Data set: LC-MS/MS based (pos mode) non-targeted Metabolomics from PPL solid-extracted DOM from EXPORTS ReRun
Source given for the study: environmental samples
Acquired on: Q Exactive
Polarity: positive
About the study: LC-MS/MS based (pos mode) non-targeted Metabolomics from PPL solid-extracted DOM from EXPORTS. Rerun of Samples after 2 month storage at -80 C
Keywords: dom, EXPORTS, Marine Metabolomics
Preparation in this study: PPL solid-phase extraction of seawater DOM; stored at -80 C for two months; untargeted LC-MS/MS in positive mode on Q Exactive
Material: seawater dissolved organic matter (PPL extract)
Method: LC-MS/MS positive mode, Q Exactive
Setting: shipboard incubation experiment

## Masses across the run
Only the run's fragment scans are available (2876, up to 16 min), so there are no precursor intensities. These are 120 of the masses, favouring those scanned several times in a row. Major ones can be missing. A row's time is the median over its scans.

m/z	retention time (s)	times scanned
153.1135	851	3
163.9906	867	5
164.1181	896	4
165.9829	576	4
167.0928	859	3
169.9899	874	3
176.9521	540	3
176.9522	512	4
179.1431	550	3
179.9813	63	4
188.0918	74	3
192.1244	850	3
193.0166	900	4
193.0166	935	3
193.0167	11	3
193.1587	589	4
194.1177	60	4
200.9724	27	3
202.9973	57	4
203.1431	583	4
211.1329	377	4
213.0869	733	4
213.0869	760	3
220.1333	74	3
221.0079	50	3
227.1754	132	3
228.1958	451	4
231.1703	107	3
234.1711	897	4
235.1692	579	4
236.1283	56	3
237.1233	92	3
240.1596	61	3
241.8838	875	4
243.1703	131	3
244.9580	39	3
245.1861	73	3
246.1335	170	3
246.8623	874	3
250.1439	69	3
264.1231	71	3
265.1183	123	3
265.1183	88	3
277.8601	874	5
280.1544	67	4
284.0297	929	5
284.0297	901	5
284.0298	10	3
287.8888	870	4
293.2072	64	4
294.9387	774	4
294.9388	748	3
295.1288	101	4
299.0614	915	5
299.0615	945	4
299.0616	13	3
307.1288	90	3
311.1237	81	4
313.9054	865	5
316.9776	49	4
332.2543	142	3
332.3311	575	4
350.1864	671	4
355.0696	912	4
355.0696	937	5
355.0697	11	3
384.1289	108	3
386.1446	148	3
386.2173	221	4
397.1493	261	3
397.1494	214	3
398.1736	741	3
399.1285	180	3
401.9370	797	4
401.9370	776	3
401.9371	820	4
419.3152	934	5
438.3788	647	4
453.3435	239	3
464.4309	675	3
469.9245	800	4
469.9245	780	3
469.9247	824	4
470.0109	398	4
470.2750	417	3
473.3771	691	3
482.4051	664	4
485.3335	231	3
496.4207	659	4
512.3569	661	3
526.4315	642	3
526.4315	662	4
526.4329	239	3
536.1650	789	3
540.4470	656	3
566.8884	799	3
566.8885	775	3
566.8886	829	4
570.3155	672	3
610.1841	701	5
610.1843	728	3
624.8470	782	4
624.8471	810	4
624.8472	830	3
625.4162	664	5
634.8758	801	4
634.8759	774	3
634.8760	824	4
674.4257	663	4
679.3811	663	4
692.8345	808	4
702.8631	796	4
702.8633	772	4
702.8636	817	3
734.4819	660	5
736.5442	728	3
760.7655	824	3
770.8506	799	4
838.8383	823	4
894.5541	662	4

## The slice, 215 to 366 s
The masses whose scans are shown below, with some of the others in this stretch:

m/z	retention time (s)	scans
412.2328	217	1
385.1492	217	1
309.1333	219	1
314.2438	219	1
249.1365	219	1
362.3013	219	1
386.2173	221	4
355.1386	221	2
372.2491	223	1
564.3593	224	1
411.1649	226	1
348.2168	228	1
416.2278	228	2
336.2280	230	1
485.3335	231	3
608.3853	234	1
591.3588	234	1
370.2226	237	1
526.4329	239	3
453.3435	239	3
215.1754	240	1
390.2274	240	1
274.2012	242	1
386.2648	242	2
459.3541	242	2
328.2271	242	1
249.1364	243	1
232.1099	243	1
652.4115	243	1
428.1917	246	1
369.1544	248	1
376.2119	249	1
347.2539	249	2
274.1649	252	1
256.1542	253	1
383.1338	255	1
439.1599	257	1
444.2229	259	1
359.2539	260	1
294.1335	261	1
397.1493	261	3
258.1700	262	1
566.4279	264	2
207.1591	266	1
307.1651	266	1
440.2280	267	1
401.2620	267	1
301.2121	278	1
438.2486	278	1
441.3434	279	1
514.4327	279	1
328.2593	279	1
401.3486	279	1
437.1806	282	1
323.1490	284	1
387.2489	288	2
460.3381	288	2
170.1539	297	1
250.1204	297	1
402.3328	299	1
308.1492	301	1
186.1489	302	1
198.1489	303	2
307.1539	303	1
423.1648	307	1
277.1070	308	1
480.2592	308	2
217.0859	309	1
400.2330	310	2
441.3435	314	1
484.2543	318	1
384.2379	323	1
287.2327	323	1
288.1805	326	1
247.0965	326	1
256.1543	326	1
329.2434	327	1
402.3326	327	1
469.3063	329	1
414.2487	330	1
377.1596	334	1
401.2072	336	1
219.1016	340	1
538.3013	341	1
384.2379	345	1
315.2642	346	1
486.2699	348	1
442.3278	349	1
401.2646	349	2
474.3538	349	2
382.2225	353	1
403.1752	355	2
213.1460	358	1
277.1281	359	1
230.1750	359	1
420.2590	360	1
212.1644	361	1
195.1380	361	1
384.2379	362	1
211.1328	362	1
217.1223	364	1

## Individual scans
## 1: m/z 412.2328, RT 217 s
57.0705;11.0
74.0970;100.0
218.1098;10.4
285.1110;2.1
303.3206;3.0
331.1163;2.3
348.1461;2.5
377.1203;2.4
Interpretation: Small ions: 74.0970 C4H12N+. Candidate ion formulas, none certain: C21H34NO7+ 0.31. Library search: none.

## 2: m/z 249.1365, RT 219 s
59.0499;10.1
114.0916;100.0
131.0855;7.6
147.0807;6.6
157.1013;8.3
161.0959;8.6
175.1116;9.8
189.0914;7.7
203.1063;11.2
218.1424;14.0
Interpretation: Small ions: 157.1013 C12H13+, 131.0855 C10H11+, 114.0916 C6H12NO+. Formula: undetermined. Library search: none.

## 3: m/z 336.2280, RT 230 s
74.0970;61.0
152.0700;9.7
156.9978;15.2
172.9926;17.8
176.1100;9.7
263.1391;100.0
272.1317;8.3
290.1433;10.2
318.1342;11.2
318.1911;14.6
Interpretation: Composition C18H30N3O3+; not identified further. Another ion of the same compound would help confirm this. Estimated probability 0.91.

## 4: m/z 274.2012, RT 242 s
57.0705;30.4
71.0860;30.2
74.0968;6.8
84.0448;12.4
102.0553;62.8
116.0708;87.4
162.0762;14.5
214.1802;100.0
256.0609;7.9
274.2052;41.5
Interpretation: Composition C14H28NO4+; not identified further. Estimated probability 1.00. Likely class: Carboxylic acids and derivatives.

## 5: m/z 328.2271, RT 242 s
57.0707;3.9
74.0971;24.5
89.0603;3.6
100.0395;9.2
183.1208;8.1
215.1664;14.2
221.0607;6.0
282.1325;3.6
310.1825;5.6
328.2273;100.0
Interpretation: Assigned product ions: 100.0395 C4H6NO2+, 74.0971 C4H12N+, 57.0707 C4H9+. Best ion formula, uncertain: C21H30NO2+.

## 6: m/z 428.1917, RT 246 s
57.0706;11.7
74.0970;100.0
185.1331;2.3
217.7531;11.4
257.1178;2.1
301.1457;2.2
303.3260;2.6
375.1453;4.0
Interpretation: Composition C20H30NO9+; not identified further. Another ion of the same compound would help confirm this. Estimated probability 0.93.

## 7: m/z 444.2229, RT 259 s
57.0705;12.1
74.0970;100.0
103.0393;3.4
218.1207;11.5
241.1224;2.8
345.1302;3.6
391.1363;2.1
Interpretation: Small ions: 74.0970 C4H12N+, 57.0705 C4H9+. Formula: undetermined. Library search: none.

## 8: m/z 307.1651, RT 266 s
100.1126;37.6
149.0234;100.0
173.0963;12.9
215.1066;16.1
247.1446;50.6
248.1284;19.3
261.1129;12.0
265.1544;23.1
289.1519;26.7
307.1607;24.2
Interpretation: Ion C16H23N2O4+, likely [M+H]+ of C16H22N2O4; structure open. Estimated probability 0.97. Likely class: Benzene and substituted derivatives.

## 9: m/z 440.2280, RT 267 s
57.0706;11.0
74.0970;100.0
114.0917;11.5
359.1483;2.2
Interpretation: Best ion formula, uncertain: C22H34NO8+. A better scan would help confirm this. Estimated probability 0.83.

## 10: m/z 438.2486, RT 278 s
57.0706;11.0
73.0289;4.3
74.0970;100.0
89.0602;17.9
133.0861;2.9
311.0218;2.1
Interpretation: Small ions: 89.0602 C4H9O2+, 74.0970 C4H12N+. Commonly read as 89.0602 (polyethylene glycol unit), though other structures fit. Candidate ion formulas, none certain: C23H36NO7+ 0.77. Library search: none.

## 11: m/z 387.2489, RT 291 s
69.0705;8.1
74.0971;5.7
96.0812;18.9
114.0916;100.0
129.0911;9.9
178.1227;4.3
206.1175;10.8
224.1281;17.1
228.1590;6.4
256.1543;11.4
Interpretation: Peaks explained: 256.1543 C13H22NO4+, 224.1281 C12H18NO3+, 206.1175 C12H16NO2+, 129.0911 C7H13O2+, 114.0916 C6H12NO+, 96.0812 C6H10N+. Ion C19H35N2O6+, likely [M+H]+ of C19H34N2O6; structure open. Estimated probability 0.99.

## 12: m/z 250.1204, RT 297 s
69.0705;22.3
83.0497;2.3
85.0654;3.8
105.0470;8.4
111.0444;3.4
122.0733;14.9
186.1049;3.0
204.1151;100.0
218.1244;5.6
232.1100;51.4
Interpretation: Ion C11H21ClNO3+, likely [M+H]+ of C11H20ClNO3; structure open. Estimated probability 0.97. Likely class: Fatty Acyls.
Possible structures for C11H20ClNO3 [M+H]+ (probability):
  O=C(O)CCCCC(=O)NCCCCCCl (in silico): 21%
  not listed: 79%

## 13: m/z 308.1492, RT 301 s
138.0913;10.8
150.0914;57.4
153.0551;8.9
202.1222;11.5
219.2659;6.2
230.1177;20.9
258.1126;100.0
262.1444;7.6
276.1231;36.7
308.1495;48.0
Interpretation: Peaks explained: 258.1126 C15H16NO3+, 150.0914 C9H12NO+. Ion C16H22NO5+, likely [M+H]+ of C16H21NO5; structure open. Estimated probability 0.90.

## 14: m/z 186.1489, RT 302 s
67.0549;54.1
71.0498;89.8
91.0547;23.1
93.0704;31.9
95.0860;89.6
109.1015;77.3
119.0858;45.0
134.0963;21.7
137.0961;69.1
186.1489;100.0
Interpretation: Ion C10H20NO2+, likely [M+H]+ of C10H19NO2; structure open. Estimated probability 0.88.

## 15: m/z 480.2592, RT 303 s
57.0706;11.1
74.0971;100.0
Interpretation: Assigned ions: 74.0971 C4H12N+, 57.0706 C4H9+. Composition C25H38NO8+; not identified further. Estimated probability 0.94.

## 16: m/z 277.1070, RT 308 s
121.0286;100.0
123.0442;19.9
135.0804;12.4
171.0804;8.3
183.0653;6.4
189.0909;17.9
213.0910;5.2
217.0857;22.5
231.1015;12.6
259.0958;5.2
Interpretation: Fragment formulas: 217.0857 C13H13O3+, 123.0442 C7H7O2+, 121.0286 C7H5O2+. Ion C15H17O5+, likely [M+H]+ of C15H16O5; structure open. Estimated probability 0.91.

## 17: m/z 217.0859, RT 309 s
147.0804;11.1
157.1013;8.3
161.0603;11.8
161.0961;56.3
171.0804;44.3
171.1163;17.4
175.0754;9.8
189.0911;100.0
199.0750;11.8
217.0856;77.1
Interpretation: Fragment formulas: 189.0911 C12H13O2+, 161.0961 C11H13O+. Composition C13H13O3+; not identified further. Estimated probability 1.00.

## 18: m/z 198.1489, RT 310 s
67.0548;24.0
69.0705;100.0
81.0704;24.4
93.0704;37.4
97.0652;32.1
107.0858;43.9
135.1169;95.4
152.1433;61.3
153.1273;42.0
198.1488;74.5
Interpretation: Assigned product ions: 153.1273 C10H17O+, 152.1433 C10H18N+, 135.1169 C10H15+, 107.0858 C8H11+, 93.0704 C7H9+, 69.0705 C5H9+. Composition C11H20NO2+; not identified further. Estimated probability 1.00.

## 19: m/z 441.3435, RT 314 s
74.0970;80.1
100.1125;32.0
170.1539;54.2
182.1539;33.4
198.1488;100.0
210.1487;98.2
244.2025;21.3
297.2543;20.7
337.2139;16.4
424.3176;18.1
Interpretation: Ion C23H45N4O4+, likely [M+H]+ of C23H44N4O4; structure open. Estimated probability 0.96.

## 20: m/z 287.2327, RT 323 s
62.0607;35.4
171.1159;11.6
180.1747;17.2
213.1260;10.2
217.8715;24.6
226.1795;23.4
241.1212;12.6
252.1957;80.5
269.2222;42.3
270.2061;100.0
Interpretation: Fragments: 270.2061 C15H28NO3+, 269.2222 C15H29N2O2+, 252.1957 C15H26NO2+. Ion C15H31N2O3+, likely [M+H]+ of C15H30N2O3; structure open. Estimated probability 0.91.
Possible structures for C15H30N2O3 [M+H]+ (probability):
  NC(=O)CCCCCCCCCCCC(=O)NCCO (in silico): 13%
  not listed: 87%

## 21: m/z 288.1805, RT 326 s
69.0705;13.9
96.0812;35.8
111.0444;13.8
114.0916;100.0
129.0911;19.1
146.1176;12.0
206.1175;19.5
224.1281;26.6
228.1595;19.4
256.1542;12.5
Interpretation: Ion C14H26NO5+, likely [M+H]+ of C14H25NO5; structure open. Estimated probability 1.00. Likely class: Fatty Acyls.
Possible structures for C14H25NO5 [M+H]+ (probability):
  COC(=O)CCCCCNC(=O)CCCCCC(=O)O (in silico): 10%
  COC(=O)CCCCCNC(=O)CCCCC(=O)OC (in silico): 5%
  not listed: 85%

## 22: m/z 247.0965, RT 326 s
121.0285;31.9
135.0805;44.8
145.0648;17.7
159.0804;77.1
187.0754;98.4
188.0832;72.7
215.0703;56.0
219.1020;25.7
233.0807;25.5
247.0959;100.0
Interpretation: Composition C14H15O4+; not identified further. May be an in-source fragment. Estimated probability 1.00.

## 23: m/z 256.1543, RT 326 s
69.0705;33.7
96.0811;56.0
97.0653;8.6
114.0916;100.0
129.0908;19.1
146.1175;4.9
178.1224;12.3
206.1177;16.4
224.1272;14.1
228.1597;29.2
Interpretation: Composition C13H22NO4+; not identified further. Estimated probability 1.00. Likely class: Fatty Acyls.

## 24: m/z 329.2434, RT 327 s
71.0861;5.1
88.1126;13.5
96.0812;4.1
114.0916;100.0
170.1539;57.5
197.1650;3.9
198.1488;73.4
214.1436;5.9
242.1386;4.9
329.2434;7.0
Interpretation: Ion C17H33N2O4+, likely [M+H]+ of C17H32N2O4; structure open. Estimated probability 1.00. Likely class: Fatty Acyls.
Possible structures for C17H32N2O4 [M+H]+ (probability):
  CCCCCNC(=O)CCCCC(=O)NCCCCCC(=O)O (in silico): 21%
  not listed: 79%

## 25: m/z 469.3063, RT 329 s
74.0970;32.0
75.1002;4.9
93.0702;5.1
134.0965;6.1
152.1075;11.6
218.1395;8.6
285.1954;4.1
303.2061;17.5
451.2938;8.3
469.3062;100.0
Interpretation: Assigned ions: 218.1395 C10H20NO4+, 152.1075 C9H14NO+, 134.0965 C9H12N+, 93.0702 C7H9+, 74.0970 C4H12N+. Composition C28H41N2O4+; not identified further. Estimated probability 0.99.

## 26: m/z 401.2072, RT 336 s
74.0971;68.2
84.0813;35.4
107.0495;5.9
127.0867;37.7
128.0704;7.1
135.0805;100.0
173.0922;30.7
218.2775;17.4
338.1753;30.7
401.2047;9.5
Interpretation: Fragments: 135.0805 C9H11O+, 127.0867 C6H11N2O+, 74.0971 C4H12N+. Ion C22H29N2O5+, likely [M+H]+ of C22H28N2O5; structure open. Estimated probability 0.95.
Possible structures for C22H28N2O5 [M+H]+ (probability):
  CC(C)(c1ccc(O)cc1)c1ccc(OC(=O)NCCCCC(N)C(=O)O)cc1 (in silico): 21%
  not listed: 79%

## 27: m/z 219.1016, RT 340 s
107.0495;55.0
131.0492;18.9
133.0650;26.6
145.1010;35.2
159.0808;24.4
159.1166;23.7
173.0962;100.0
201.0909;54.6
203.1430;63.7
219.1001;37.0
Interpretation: Composition C13H15O3+; not identified further. Estimated probability 1.00.

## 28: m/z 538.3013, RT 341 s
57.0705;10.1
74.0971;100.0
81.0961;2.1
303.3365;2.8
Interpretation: Small ions: 74.0971 C4H12N+. Candidate ion formulas, none certain: C28H44NO9+ 0.41. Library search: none.

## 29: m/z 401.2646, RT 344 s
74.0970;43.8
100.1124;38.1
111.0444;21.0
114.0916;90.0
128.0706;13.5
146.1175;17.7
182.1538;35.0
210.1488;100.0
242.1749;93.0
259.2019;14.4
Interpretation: Fragment formulas: 242.1749 C13H24NO3+, 210.1488 C12H20NO2+, 114.0916 C6H12NO+, 74.0970 C4H12N+. Ion C20H37N2O6+, likely [M+H]+ of C20H36N2O6; structure open. Estimated probability 0.95. Likely class: Fatty Acyls.
Possible structures for C20H36N2O6 [M+H]+ (probability):
  COC(=O)CCCCC(=O)NCCCCCCNC(=O)CCCCC(=O)OC: 24%
  O=C(O)CCCCCC(=O)NCCCCCCNC(=O)CCCCCC(=O)O: 3%
  not listed: 73%

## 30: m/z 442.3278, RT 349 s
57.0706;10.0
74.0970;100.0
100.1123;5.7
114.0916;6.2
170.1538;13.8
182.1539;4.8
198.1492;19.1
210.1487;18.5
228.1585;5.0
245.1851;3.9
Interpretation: Ion C23H44N3O5+, likely [M+H]+ of C23H43N3O5; structure open. Estimated probability 0.97.

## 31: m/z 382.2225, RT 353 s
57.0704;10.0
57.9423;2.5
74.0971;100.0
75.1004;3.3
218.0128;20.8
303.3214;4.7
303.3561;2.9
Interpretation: Assigned product ions: 74.0971 C4H12N+, 57.0704 C4H9+. Composition C20H32NO6+; not identified further. Estimated probability 0.92.

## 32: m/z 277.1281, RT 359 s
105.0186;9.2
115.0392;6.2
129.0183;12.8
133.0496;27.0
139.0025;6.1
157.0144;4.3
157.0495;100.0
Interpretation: Putatively Triethyl citrate (C12H20O7, [M+H]+): CCOC(=O)CC(O)(CC(=O)OCC)C(=O)OCC. (Organic acids and derivatives / Carboxylic acids and derivatives)

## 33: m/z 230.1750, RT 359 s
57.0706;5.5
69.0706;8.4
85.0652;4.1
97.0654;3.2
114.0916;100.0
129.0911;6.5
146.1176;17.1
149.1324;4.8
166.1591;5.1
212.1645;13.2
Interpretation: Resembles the [M+H]+ spectrum of a known compound (CCCCC(=O)NCCCCCC(=O)O, m/z 216.1594); the precursor differs by +CH2. Ion C12H24NO3+, neutral C12H23NO3. Suggests one more CH2 (methylated form or homolog). The formula is firmer than the structure.

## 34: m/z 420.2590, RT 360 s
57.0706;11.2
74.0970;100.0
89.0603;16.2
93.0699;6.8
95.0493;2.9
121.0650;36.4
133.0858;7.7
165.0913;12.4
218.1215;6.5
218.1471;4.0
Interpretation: Composition C20H38NO8+; not identified further. Estimated probability 0.99. Likely class: Phenol ethers.

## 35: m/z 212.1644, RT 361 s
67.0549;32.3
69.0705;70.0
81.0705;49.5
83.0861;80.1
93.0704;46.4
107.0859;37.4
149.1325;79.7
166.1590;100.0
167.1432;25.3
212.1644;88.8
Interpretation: Assigned ions: 166.1590 C11H20N+, 149.1325 C11H17+, 83.0861 C6H11+, 69.0705 C5H9+. Level 3: related to the [M+H-H2O]+ ion of Dodecanedioic acid, O=C(O)CCCCCCCCCCC(=O)O, with +HN -O (-0.9840 Da). Ion formula C12H22NO2+. Most simply O replaced by NH (such as acid to amide), position undetermined. The link is tentative.

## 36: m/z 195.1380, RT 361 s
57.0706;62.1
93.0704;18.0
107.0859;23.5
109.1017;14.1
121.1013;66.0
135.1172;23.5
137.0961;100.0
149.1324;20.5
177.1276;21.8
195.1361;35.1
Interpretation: Composition C12H19O2+; not identified further. Estimated probability 1.00.

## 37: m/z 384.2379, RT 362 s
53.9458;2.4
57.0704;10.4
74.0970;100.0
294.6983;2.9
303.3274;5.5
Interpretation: Composition C20H34NO6+; not identified further. Another ion of the same compound would help confirm this. Estimated probability 0.92.

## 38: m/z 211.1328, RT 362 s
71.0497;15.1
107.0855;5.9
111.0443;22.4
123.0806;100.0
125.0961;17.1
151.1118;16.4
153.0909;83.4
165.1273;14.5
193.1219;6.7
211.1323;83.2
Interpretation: Composition C12H19O3+; not identified further. Estimated probability 1.00.

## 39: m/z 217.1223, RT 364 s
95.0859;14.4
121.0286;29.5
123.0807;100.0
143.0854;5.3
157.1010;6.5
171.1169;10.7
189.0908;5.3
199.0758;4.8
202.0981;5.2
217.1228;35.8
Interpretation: Composition C14H17O2+; not identified further. Estimated probability 1.00.

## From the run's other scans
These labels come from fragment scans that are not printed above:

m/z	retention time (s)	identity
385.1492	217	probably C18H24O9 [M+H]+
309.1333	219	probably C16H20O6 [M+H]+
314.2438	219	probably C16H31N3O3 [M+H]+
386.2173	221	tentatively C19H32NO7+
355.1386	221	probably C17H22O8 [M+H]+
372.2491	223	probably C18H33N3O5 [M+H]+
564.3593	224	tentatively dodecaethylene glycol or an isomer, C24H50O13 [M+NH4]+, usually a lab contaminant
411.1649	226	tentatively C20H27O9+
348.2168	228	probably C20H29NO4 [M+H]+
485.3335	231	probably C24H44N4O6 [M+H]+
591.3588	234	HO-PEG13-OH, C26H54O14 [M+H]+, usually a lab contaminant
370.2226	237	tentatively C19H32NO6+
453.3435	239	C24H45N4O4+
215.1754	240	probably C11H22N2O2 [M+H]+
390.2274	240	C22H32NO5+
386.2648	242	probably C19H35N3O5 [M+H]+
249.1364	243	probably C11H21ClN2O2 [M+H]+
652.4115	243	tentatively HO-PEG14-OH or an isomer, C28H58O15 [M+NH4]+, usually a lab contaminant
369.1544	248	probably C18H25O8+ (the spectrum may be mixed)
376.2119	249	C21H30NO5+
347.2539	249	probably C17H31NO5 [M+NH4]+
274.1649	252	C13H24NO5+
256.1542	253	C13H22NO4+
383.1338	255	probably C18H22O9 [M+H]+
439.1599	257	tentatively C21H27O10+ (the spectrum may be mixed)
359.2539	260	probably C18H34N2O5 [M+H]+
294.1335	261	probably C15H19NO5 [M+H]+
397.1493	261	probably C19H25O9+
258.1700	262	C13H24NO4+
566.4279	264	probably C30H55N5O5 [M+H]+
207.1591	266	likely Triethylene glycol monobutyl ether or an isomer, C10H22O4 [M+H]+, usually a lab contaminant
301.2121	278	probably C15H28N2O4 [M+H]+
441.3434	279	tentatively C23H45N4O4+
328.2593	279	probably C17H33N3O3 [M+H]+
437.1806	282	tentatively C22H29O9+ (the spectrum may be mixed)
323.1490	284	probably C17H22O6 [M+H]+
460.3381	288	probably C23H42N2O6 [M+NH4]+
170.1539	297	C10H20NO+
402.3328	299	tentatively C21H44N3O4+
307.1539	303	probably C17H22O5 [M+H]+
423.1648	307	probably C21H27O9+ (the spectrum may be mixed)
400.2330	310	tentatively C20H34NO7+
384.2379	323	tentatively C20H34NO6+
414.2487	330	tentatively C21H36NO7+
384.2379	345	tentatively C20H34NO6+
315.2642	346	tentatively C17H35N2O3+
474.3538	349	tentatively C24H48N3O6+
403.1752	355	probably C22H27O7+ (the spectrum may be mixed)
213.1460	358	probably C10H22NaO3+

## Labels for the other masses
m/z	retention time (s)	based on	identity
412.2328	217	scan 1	unlabelled
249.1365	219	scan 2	unlabelled
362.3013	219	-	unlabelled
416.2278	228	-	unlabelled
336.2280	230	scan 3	probably C18H30N3O3+
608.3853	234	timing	probably [M+NH4]+ of the molecule that gives 591.3588 (HO-PEG13-OH), usually a lab contaminant
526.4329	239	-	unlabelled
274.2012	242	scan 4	C14H28NO4+
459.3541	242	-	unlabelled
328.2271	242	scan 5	tentatively C21H30NO2+
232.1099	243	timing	probably [M+H-NH3]+ of the molecule that gives 249.1364 (C11H21ClN2O2)
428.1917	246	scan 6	probably C20H30NO9+
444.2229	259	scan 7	unlabelled
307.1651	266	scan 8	probably C16H22N2O4 [M+H]+
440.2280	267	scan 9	tentatively C22H34NO8+
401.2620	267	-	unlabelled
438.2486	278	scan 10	unlabelled
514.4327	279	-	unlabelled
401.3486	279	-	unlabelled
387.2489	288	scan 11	probably C19H34N2O6 [M+H]+
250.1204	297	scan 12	probably C11H20ClNO3 [M+H]+
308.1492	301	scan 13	probably C16H21NO5 [M+H]+
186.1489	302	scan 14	probably C10H19NO2 [M+H]+
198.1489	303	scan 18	C11H20NO2+
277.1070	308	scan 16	probably C15H16O5 [M+H]+
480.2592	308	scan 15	C25H38NO8+
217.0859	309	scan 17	C13H13O3+
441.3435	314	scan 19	probably C23H44N4O4 [M+H]+
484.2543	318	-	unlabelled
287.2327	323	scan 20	probably C15H30N2O3 [M+H]+
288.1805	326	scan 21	probably C14H25NO5 [M+H]+
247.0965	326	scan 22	C14H15O4+
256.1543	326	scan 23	C13H22NO4+
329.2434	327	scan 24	probably C17H32N2O4 [M+H]+
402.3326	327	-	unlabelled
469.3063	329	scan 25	C28H41N2O4+
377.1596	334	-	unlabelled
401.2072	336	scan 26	probably C22H28N2O5 [M+H]+
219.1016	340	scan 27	C13H15O3+
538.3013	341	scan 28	unlabelled
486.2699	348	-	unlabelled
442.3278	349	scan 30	probably C23H43N3O5 [M+H]+
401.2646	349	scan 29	probably C20H36N2O6 [M+H]+
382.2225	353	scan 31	C20H32NO6+
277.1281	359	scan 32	putatively Triethyl citrate, C12H20O7 [M+H]+, usually a lab contaminant
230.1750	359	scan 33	probably C12H23NO3 [M+H]+
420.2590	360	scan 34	C20H38NO8+
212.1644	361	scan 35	C12H22NO2+
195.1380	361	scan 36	C12H19O2+
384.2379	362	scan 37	probably C20H34NO6+
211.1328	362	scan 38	C12H19O3+
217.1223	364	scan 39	C14H17O2+

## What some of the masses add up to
- At 234 s, 2 masses probably come from one molecule, HO-PEG13-OH (C26H54O14), usually a lab contaminant: 591.3588 [M+H]+ and 608.3853 [M+NH4]+.
- At 243 s, 2 masses probably come from one molecule, C11H21ClN2O2: 249.1364 [M+H]+ and 232.1099 [M+H-NH3]+.